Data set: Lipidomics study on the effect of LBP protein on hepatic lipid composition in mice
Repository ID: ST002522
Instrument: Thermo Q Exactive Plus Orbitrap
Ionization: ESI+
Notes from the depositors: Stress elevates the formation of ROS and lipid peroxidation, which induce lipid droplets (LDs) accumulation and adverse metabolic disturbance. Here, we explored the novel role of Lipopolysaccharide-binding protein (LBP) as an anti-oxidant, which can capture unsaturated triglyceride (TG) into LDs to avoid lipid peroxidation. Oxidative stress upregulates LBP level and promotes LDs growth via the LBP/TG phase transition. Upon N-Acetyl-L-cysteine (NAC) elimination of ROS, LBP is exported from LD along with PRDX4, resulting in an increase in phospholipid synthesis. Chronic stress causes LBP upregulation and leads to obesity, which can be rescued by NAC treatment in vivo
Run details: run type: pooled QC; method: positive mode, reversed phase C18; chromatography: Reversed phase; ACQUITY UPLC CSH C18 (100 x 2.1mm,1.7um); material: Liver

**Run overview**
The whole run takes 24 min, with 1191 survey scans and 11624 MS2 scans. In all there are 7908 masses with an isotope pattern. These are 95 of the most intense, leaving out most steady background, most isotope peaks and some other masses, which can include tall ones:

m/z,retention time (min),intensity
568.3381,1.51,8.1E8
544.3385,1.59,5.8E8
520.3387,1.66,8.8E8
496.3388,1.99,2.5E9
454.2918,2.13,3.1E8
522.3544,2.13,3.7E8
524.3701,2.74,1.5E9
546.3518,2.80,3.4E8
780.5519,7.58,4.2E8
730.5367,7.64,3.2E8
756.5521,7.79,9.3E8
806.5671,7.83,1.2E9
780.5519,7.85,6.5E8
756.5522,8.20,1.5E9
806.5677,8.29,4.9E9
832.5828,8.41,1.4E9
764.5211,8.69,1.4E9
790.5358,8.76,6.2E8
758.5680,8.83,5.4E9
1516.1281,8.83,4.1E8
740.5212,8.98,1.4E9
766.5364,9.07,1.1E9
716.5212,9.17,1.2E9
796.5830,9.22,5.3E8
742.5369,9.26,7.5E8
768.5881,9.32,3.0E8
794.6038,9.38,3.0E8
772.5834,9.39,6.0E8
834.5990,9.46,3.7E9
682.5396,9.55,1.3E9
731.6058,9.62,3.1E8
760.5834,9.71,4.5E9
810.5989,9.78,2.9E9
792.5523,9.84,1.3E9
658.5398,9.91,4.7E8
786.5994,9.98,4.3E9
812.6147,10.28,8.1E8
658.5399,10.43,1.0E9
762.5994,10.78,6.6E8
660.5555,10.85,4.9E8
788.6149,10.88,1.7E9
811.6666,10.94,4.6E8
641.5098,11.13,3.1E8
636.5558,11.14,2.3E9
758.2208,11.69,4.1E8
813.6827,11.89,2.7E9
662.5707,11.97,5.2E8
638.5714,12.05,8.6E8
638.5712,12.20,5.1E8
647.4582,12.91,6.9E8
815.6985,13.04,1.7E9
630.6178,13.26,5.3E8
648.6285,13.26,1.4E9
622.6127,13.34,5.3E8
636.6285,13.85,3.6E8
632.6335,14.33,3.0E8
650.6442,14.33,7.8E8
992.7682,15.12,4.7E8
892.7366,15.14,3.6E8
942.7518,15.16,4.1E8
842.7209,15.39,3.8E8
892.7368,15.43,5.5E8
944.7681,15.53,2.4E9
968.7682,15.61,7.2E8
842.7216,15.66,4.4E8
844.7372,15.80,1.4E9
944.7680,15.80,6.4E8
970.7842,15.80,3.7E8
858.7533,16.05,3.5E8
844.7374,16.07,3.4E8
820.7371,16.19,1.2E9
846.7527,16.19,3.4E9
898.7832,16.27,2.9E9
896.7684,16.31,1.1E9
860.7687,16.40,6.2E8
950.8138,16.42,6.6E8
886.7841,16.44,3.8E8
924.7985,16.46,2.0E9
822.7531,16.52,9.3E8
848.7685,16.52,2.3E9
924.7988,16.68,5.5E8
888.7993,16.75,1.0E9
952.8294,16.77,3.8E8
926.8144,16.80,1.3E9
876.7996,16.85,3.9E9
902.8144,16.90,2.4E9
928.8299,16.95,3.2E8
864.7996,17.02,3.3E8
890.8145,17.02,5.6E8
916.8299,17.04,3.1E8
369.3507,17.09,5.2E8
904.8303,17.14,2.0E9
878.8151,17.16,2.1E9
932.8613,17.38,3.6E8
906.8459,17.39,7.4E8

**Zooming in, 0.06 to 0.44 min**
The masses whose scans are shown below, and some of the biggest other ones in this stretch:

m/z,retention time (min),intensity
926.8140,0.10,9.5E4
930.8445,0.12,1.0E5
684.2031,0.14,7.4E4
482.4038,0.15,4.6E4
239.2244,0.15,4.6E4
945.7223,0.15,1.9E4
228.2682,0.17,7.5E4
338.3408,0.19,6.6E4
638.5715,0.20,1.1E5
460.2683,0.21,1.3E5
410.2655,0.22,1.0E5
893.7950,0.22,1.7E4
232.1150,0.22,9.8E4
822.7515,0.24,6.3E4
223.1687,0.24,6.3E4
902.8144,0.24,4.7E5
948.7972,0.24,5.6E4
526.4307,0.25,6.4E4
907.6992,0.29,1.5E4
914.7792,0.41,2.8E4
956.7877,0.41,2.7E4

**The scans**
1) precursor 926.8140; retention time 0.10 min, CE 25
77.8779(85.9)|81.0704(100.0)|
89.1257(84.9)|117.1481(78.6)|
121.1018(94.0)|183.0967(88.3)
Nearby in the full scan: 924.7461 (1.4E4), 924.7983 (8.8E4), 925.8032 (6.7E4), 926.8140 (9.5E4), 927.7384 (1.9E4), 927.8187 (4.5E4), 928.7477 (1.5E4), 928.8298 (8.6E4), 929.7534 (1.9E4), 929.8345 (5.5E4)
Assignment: Likely formula C59H104O6 ([M+NH4]+, ion C59H108NO6+).

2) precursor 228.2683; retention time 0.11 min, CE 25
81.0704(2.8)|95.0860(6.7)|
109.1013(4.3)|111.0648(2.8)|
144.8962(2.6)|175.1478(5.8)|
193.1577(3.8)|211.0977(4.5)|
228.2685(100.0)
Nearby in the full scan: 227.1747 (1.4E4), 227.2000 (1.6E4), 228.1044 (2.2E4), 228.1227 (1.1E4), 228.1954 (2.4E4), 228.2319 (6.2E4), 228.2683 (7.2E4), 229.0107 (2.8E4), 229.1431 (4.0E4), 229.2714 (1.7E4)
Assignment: The ion is C15H34N+. A better scan would help confirm this. The spectrum may be mixed.

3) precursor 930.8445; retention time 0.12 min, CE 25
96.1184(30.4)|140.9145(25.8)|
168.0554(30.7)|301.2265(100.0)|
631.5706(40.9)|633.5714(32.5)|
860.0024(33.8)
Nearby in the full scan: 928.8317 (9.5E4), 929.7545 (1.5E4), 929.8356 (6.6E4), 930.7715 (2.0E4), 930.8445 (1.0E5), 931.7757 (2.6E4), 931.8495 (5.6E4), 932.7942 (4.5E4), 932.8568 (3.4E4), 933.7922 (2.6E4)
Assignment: Ion formula probably C59H112NO6+.

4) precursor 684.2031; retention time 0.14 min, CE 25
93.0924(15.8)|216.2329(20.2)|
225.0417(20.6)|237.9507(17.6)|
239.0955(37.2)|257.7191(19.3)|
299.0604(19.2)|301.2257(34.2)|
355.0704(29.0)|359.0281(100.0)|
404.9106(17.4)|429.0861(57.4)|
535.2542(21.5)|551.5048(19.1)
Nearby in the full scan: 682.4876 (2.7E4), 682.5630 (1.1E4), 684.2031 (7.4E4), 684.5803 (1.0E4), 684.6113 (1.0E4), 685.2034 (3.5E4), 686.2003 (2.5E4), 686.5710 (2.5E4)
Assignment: Reads as siloxane background ion.

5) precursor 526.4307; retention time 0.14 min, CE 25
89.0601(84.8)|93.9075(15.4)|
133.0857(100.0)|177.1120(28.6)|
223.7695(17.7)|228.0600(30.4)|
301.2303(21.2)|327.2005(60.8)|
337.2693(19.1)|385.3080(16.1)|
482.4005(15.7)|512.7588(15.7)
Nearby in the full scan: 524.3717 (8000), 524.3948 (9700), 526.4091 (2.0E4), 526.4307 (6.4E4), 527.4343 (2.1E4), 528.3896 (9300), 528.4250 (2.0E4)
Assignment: Likely formula C27H56O8 ([M+NH4]+, ion C27H60NO8+). A better scan would help confirm this.
Chance of each structure for C27H56O8 [M+NH4]+: 17% CCCCCCCCCCCCCOCCOCCOCCOCCOCCOCCOCCO; 3% CC(C)CCCCCCCCCCOCCOCCOCCOCCOCCOCCOCCO; 3% CCCCCCCCCCCC(C)OCCOCCOCCOCCOCCOCCOCCO (in silico); 77% not listed

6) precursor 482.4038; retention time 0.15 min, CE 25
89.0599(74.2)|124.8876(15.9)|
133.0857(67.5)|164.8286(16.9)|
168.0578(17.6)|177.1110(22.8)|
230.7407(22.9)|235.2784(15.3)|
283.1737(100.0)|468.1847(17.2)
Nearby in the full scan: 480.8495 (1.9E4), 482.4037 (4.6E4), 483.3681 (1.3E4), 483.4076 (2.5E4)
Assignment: The ion is C25H56NO7+. A better scan would help confirm this.

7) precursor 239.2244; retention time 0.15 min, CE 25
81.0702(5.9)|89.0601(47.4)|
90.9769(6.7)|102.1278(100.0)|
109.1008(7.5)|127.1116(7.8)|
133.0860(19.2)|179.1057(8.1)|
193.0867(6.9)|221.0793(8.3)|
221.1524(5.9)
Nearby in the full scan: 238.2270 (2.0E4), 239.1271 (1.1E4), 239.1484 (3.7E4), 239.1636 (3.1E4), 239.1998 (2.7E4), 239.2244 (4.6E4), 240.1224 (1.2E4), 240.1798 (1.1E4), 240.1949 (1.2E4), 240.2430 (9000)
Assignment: Small ions: 102.1278 C6H16N+. No confident formula. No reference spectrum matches. The spectrum may be mixed.

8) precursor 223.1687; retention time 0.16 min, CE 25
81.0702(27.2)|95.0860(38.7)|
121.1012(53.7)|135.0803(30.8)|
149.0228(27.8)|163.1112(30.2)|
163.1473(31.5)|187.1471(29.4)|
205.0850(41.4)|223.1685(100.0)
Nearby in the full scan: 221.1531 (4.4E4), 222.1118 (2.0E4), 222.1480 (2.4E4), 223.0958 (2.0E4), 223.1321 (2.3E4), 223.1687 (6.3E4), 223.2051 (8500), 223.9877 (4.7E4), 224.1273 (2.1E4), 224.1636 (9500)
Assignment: Ion formula probably C14H23O2+.
Chance of each structure for C14H22O2 [M+H]+: 11% Cop-3(15)-en-11-ol, CC(C)(O)C1CCC2(C)C3CCC(=O)C2C13; 7% 5-[2-(4-methylcyclohex-3-en-1-yl)propyl]oxolan-2-one, CC1=CCC(C(C)CC2CCC(=O)O2)CC1; 5% 1-(2,4-dimethylcyclohex-3-en-1-yl)but-3-enyl acetate, C=CCC(OC(C)=O)C1CCC(C)=CC1C; 77% not listed
Peak formulas, by exact mass: 223.1685 = C14H23O2+ (precursor); 163.1112 = C11H15O+ (C3H8O lost); 135.0803 = C9H11O+ (C5H12O lost); 121.1012 = C9H13+; 95.0860 = C7H11+; 81.0702 = C6H9+

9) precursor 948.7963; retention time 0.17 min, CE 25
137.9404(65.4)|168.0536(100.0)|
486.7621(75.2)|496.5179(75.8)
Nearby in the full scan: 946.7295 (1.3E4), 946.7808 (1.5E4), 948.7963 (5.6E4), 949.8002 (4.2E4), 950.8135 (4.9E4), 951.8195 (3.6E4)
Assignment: Ion formula probably C61H106NO6+. A better scan would help confirm this. Some main peaks are unassigned, so the spectrum may be mixed.

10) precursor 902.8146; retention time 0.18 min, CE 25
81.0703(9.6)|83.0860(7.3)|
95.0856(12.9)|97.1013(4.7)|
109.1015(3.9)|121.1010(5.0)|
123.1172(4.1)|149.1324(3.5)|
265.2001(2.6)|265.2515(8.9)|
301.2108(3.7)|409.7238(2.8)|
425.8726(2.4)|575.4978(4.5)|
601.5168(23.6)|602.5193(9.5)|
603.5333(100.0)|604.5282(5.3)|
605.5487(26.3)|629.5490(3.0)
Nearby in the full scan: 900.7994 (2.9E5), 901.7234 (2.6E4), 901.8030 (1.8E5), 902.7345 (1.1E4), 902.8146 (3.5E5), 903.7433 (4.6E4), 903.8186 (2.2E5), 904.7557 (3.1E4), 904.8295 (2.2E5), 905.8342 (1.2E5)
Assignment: triacylglycerol; TG 54:3; C57H104O6; [M+NH4]+.
Peak formulas, by exact mass: 123.1172 = C9H15+; 121.1010 = C9H13+; 97.1013 = C7H13+; 95.0856 = C7H11+; 83.0860 = C6H11+; 81.0703 = C6H9+

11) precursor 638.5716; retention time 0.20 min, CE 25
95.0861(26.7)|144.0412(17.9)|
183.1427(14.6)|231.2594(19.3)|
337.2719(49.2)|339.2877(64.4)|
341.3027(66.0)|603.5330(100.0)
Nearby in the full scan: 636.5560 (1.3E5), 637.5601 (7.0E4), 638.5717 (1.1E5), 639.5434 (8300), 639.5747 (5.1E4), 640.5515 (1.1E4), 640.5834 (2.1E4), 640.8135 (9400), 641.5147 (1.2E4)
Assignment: Lipid: DG 18:1_18:1 (C39H72O5, [M+NH4]+). Chain lengths come from the fragments; sn-positions and double-bond positions are open.
Peak formulas, by exact mass: 95.0861 = C7H11+

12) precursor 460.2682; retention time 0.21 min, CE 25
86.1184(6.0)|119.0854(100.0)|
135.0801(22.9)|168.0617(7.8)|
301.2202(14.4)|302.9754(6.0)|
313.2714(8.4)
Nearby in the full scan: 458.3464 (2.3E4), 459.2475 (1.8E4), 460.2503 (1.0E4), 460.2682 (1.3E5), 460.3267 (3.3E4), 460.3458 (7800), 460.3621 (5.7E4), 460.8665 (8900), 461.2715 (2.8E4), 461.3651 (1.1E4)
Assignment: Ion formula probably C26H38NO6+.
Peak formulas, by exact mass: 135.0801 = C9H11O+; 119.0854 = C9H11+

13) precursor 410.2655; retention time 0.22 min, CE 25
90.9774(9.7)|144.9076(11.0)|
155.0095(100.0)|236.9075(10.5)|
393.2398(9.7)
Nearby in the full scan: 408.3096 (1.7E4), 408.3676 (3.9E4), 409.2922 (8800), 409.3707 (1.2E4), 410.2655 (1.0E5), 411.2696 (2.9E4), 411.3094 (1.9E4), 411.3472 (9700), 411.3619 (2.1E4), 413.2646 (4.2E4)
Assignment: Ion formula probably C19H41NO6P+. A better scan would help confirm this.

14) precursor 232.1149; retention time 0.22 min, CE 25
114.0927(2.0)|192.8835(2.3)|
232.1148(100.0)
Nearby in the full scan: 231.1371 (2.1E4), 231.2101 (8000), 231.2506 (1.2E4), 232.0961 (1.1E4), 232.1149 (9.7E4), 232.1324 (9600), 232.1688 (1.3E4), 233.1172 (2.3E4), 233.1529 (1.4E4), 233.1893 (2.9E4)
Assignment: Ion formula probably C8H19NNaO5+. Another ion of the same compound would help confirm this.

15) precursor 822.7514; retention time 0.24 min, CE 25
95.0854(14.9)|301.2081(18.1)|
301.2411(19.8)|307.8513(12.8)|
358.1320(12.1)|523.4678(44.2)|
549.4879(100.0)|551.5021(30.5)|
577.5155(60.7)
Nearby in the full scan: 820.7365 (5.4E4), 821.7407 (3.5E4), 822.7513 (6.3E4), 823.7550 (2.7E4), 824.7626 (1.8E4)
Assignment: [M+NH4]+ of TG 48:1, C51H96O6 (rule-based lipid annotation).
Peak formulas, by exact mass: 551.5021 = C35H67O4+; 549.4879 = C35H65O4+; 301.2411 = C20H31NO+•; 95.0854 = C7H11+

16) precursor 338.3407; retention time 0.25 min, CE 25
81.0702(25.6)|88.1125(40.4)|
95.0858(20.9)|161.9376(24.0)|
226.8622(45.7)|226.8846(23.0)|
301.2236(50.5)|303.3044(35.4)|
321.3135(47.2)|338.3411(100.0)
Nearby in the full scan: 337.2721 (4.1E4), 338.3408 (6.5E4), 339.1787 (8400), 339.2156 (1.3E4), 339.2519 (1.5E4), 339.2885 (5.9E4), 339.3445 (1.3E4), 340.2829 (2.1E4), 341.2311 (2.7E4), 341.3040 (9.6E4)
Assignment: Ion formula probably C22H44NO+.

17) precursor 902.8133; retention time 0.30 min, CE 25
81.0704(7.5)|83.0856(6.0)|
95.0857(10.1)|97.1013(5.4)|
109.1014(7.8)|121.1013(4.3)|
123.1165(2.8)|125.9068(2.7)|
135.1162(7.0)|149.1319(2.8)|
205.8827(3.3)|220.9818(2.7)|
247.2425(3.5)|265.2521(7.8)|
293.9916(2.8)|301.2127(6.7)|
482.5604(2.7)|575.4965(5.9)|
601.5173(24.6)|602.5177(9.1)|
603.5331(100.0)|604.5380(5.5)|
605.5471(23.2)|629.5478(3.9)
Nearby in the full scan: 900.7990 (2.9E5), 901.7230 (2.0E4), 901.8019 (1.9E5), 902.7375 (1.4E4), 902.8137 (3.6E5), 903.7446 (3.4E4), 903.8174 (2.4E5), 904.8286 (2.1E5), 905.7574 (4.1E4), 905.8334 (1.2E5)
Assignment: [M+NH4]+ of TG 54:3, C57H104O6 (rule-based lipid annotation).
Peak formulas, by exact mass: 265.2521 = C18H33O+; 135.1162 = C10H15+; 121.1013 = C9H13+; 109.1014 = C8H13+; 97.1013 = C7H13+; 95.0857 = C7H11+; 83.0856 = C6H11+; 81.0704 = C6H9+

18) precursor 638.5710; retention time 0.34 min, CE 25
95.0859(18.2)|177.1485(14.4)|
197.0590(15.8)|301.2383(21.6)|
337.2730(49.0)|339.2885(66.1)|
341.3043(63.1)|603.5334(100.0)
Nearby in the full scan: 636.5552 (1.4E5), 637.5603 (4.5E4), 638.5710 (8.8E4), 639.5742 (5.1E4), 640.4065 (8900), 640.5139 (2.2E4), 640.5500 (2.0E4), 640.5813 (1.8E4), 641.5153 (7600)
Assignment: DG 36:2, C39H72O5, [M+NH4]+; diacylglycerol by its class-specific fragments.
Peak formulas, by exact mass: 603.5334 = C39H71O4+ (H2O + NH3 lost); 341.3043 = C21H41O3+; 337.2730 = C21H37O3+; 301.2383 = C17H33O4+; 177.1485 = C9H21O3+; 95.0859 = C7H11+

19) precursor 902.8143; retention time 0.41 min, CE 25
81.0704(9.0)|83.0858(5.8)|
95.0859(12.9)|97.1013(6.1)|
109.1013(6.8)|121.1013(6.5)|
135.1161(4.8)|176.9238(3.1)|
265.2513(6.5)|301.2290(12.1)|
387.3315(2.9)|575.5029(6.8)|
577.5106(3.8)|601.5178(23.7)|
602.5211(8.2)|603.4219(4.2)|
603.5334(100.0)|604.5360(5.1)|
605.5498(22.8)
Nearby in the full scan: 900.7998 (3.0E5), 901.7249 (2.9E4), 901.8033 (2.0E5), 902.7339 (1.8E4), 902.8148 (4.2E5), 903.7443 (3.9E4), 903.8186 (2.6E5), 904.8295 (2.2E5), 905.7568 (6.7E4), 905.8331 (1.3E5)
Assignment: Lipid: TG 54:3 (C57H104O6, [M+NH4]+). Sum composition; the individual chains are not resolved.
Peak formulas, by exact mass: 605.5498 = C39H73O4+; 603.5334 = C39H71O4+; 601.5178 = C39H69O4+; 575.5029 = C37H67O4+; 121.1013 = C9H13+; 109.1013 = C8H13+; 97.1013 = C7H13+; 95.0859 = C7H11+; 83.0858 = C6H11+; 81.0704 = C6H9+

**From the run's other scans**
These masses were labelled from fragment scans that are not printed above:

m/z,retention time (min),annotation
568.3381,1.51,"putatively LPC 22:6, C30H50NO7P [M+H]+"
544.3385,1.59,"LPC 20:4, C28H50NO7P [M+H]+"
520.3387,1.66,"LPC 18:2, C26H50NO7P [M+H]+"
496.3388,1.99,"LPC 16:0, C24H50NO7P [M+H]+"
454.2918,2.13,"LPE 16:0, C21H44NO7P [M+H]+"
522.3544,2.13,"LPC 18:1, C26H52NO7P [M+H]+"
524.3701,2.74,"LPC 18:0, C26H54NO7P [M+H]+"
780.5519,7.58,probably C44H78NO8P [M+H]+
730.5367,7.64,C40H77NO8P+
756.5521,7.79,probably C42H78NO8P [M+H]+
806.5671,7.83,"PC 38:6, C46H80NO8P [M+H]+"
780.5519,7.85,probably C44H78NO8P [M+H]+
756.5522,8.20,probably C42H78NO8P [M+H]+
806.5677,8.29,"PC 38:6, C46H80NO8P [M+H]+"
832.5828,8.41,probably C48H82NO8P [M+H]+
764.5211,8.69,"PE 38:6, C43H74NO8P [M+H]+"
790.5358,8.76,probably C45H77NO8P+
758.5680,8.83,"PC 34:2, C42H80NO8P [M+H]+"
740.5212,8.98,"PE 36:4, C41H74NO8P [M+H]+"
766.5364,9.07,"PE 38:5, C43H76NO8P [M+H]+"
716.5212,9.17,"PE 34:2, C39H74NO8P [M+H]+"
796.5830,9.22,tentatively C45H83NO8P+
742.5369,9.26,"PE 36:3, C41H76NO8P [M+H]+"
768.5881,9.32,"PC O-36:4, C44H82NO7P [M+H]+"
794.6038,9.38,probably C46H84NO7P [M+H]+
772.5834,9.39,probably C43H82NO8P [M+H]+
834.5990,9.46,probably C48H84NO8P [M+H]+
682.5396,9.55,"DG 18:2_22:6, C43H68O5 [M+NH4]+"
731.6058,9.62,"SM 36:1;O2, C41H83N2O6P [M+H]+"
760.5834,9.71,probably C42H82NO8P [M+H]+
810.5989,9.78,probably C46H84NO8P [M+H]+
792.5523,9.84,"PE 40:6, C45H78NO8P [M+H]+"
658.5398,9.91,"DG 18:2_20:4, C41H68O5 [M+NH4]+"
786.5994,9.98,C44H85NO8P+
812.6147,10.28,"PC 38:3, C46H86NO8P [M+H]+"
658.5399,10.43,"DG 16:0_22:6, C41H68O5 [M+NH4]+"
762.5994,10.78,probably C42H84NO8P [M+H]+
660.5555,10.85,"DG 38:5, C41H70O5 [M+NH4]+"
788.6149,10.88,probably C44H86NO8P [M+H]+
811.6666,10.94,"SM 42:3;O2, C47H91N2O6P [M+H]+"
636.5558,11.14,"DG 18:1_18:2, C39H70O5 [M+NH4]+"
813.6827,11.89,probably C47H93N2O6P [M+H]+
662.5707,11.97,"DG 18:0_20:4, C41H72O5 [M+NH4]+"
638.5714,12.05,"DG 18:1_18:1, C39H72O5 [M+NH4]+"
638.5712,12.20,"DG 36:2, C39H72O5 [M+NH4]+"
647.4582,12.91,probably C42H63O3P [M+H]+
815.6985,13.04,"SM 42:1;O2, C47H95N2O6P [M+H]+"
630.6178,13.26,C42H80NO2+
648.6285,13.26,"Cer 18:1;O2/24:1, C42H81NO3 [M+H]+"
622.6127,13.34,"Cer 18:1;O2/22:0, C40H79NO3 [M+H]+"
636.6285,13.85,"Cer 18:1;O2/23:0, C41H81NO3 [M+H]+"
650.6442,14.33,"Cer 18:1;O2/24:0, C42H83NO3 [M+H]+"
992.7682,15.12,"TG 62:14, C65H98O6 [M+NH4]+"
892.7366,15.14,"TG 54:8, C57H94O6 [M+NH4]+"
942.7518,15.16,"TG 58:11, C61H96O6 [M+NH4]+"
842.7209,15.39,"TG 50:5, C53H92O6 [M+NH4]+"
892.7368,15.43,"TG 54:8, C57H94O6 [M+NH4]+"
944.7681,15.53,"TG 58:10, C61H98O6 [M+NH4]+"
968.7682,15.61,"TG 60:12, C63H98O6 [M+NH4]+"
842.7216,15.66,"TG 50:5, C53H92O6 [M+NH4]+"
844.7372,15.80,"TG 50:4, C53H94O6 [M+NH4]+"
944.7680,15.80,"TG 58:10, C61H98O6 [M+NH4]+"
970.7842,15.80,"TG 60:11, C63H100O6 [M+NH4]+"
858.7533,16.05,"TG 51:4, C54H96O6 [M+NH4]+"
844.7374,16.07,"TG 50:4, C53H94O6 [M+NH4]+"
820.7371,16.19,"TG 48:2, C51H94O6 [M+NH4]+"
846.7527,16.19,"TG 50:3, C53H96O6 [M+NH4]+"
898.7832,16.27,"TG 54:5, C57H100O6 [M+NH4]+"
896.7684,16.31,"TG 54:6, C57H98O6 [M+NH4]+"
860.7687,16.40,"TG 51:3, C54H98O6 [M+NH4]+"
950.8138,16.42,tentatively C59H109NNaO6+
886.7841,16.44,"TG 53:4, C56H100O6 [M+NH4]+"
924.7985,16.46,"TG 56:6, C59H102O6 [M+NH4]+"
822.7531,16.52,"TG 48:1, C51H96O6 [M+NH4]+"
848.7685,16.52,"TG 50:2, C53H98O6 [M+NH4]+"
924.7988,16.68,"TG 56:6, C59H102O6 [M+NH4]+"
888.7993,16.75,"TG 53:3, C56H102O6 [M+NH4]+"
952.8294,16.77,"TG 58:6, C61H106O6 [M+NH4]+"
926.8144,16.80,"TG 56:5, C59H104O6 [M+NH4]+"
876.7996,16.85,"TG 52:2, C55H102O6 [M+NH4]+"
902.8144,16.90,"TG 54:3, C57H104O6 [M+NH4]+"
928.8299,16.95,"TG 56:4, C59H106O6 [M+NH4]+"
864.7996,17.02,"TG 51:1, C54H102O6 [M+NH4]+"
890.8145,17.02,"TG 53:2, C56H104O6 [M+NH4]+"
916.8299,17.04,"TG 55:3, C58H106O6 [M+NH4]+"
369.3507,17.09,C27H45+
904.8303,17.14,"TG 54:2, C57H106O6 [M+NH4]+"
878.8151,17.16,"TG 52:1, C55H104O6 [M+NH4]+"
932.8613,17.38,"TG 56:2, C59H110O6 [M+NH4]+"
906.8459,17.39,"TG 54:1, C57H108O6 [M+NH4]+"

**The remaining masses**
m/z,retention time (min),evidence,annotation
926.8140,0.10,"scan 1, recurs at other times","probably C59H104O6 [M+NH4]+ (perhaps background, or a peak's tail)"
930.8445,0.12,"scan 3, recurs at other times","tentatively C59H112NO6+ (perhaps background, or a peak's tail)"
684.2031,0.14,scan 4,probably a siloxane background ion
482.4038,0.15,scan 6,probably C25H56NO7+
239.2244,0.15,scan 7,not assigned
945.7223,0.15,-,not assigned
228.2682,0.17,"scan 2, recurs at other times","probably C15H34N+ (the spectrum may be mixed) (perhaps background, or a peak's tail)"
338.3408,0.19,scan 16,tentatively C22H44NO+
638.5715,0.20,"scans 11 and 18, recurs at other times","DG 18:1_18:1, C39H72O5 [M+NH4]+ (perhaps background, or a peak's tail)"
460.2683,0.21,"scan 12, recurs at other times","tentatively C26H38NO6+ (perhaps background, or a peak's tail)"
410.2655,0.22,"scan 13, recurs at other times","tentatively C19H41NO6P+ (perhaps background, or a peak's tail)"
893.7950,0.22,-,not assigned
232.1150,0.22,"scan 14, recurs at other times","tentatively C8H19NNaO5+ (perhaps background, or a peak's tail)"
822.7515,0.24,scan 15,"TG 48:1, C51H96O6 [M+NH4]+"
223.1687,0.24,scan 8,tentatively C14H23O2+
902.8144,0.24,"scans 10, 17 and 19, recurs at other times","TG 54:3, C57H104O6 [M+NH4]+ (perhaps background, or a peak's tail)"
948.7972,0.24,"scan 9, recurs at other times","tentatively C61H106NO6+ (the spectrum may be mixed) (perhaps background, or a peak's tail)"
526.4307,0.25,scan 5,probably C27H56O8 [M+NH4]+
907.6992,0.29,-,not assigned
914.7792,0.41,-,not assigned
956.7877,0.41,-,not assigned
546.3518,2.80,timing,probably [M+Na]+ of the molecule that gives 524.3701 (LPC 18:0)
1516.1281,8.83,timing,probably [2M+H]+ of the molecule that gives 758.5680 (PC 34:2)
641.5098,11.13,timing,probably [M+Na]+ of the molecule that gives 636.5558 (DG 18:1_18:2)
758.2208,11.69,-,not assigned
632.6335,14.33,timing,probably [M+H-H2O]+ of the molecule that gives 650.6442 (Cer 18:1;O2/24:0)

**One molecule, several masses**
- At 2.74 min, 2 masses probably come from one molecule, LPC 18:0 (C26H54NO7P): 524.3701 [M+H]+ and 546.3518 [M+Na]+.
- At 8.83 min, 2 masses probably come from one molecule, PC 34:2 (C42H80NO8P): 758.5680 [M+H]+ and 1516.1281 [2M+H]+.
- At 11.14 min, 2 masses probably come from one molecule, DG 18:1_18:2 (C39H70O5): 636.5558 [M+NH4]+ and 641.5098 [M+Na]+.
- At 14.33 min, 2 masses probably come from one molecule, Cer 18:1;O2/24:0 (C42H83NO3): 650.6442 [M+H]+ and 632.6335 [M+H-H2O]+.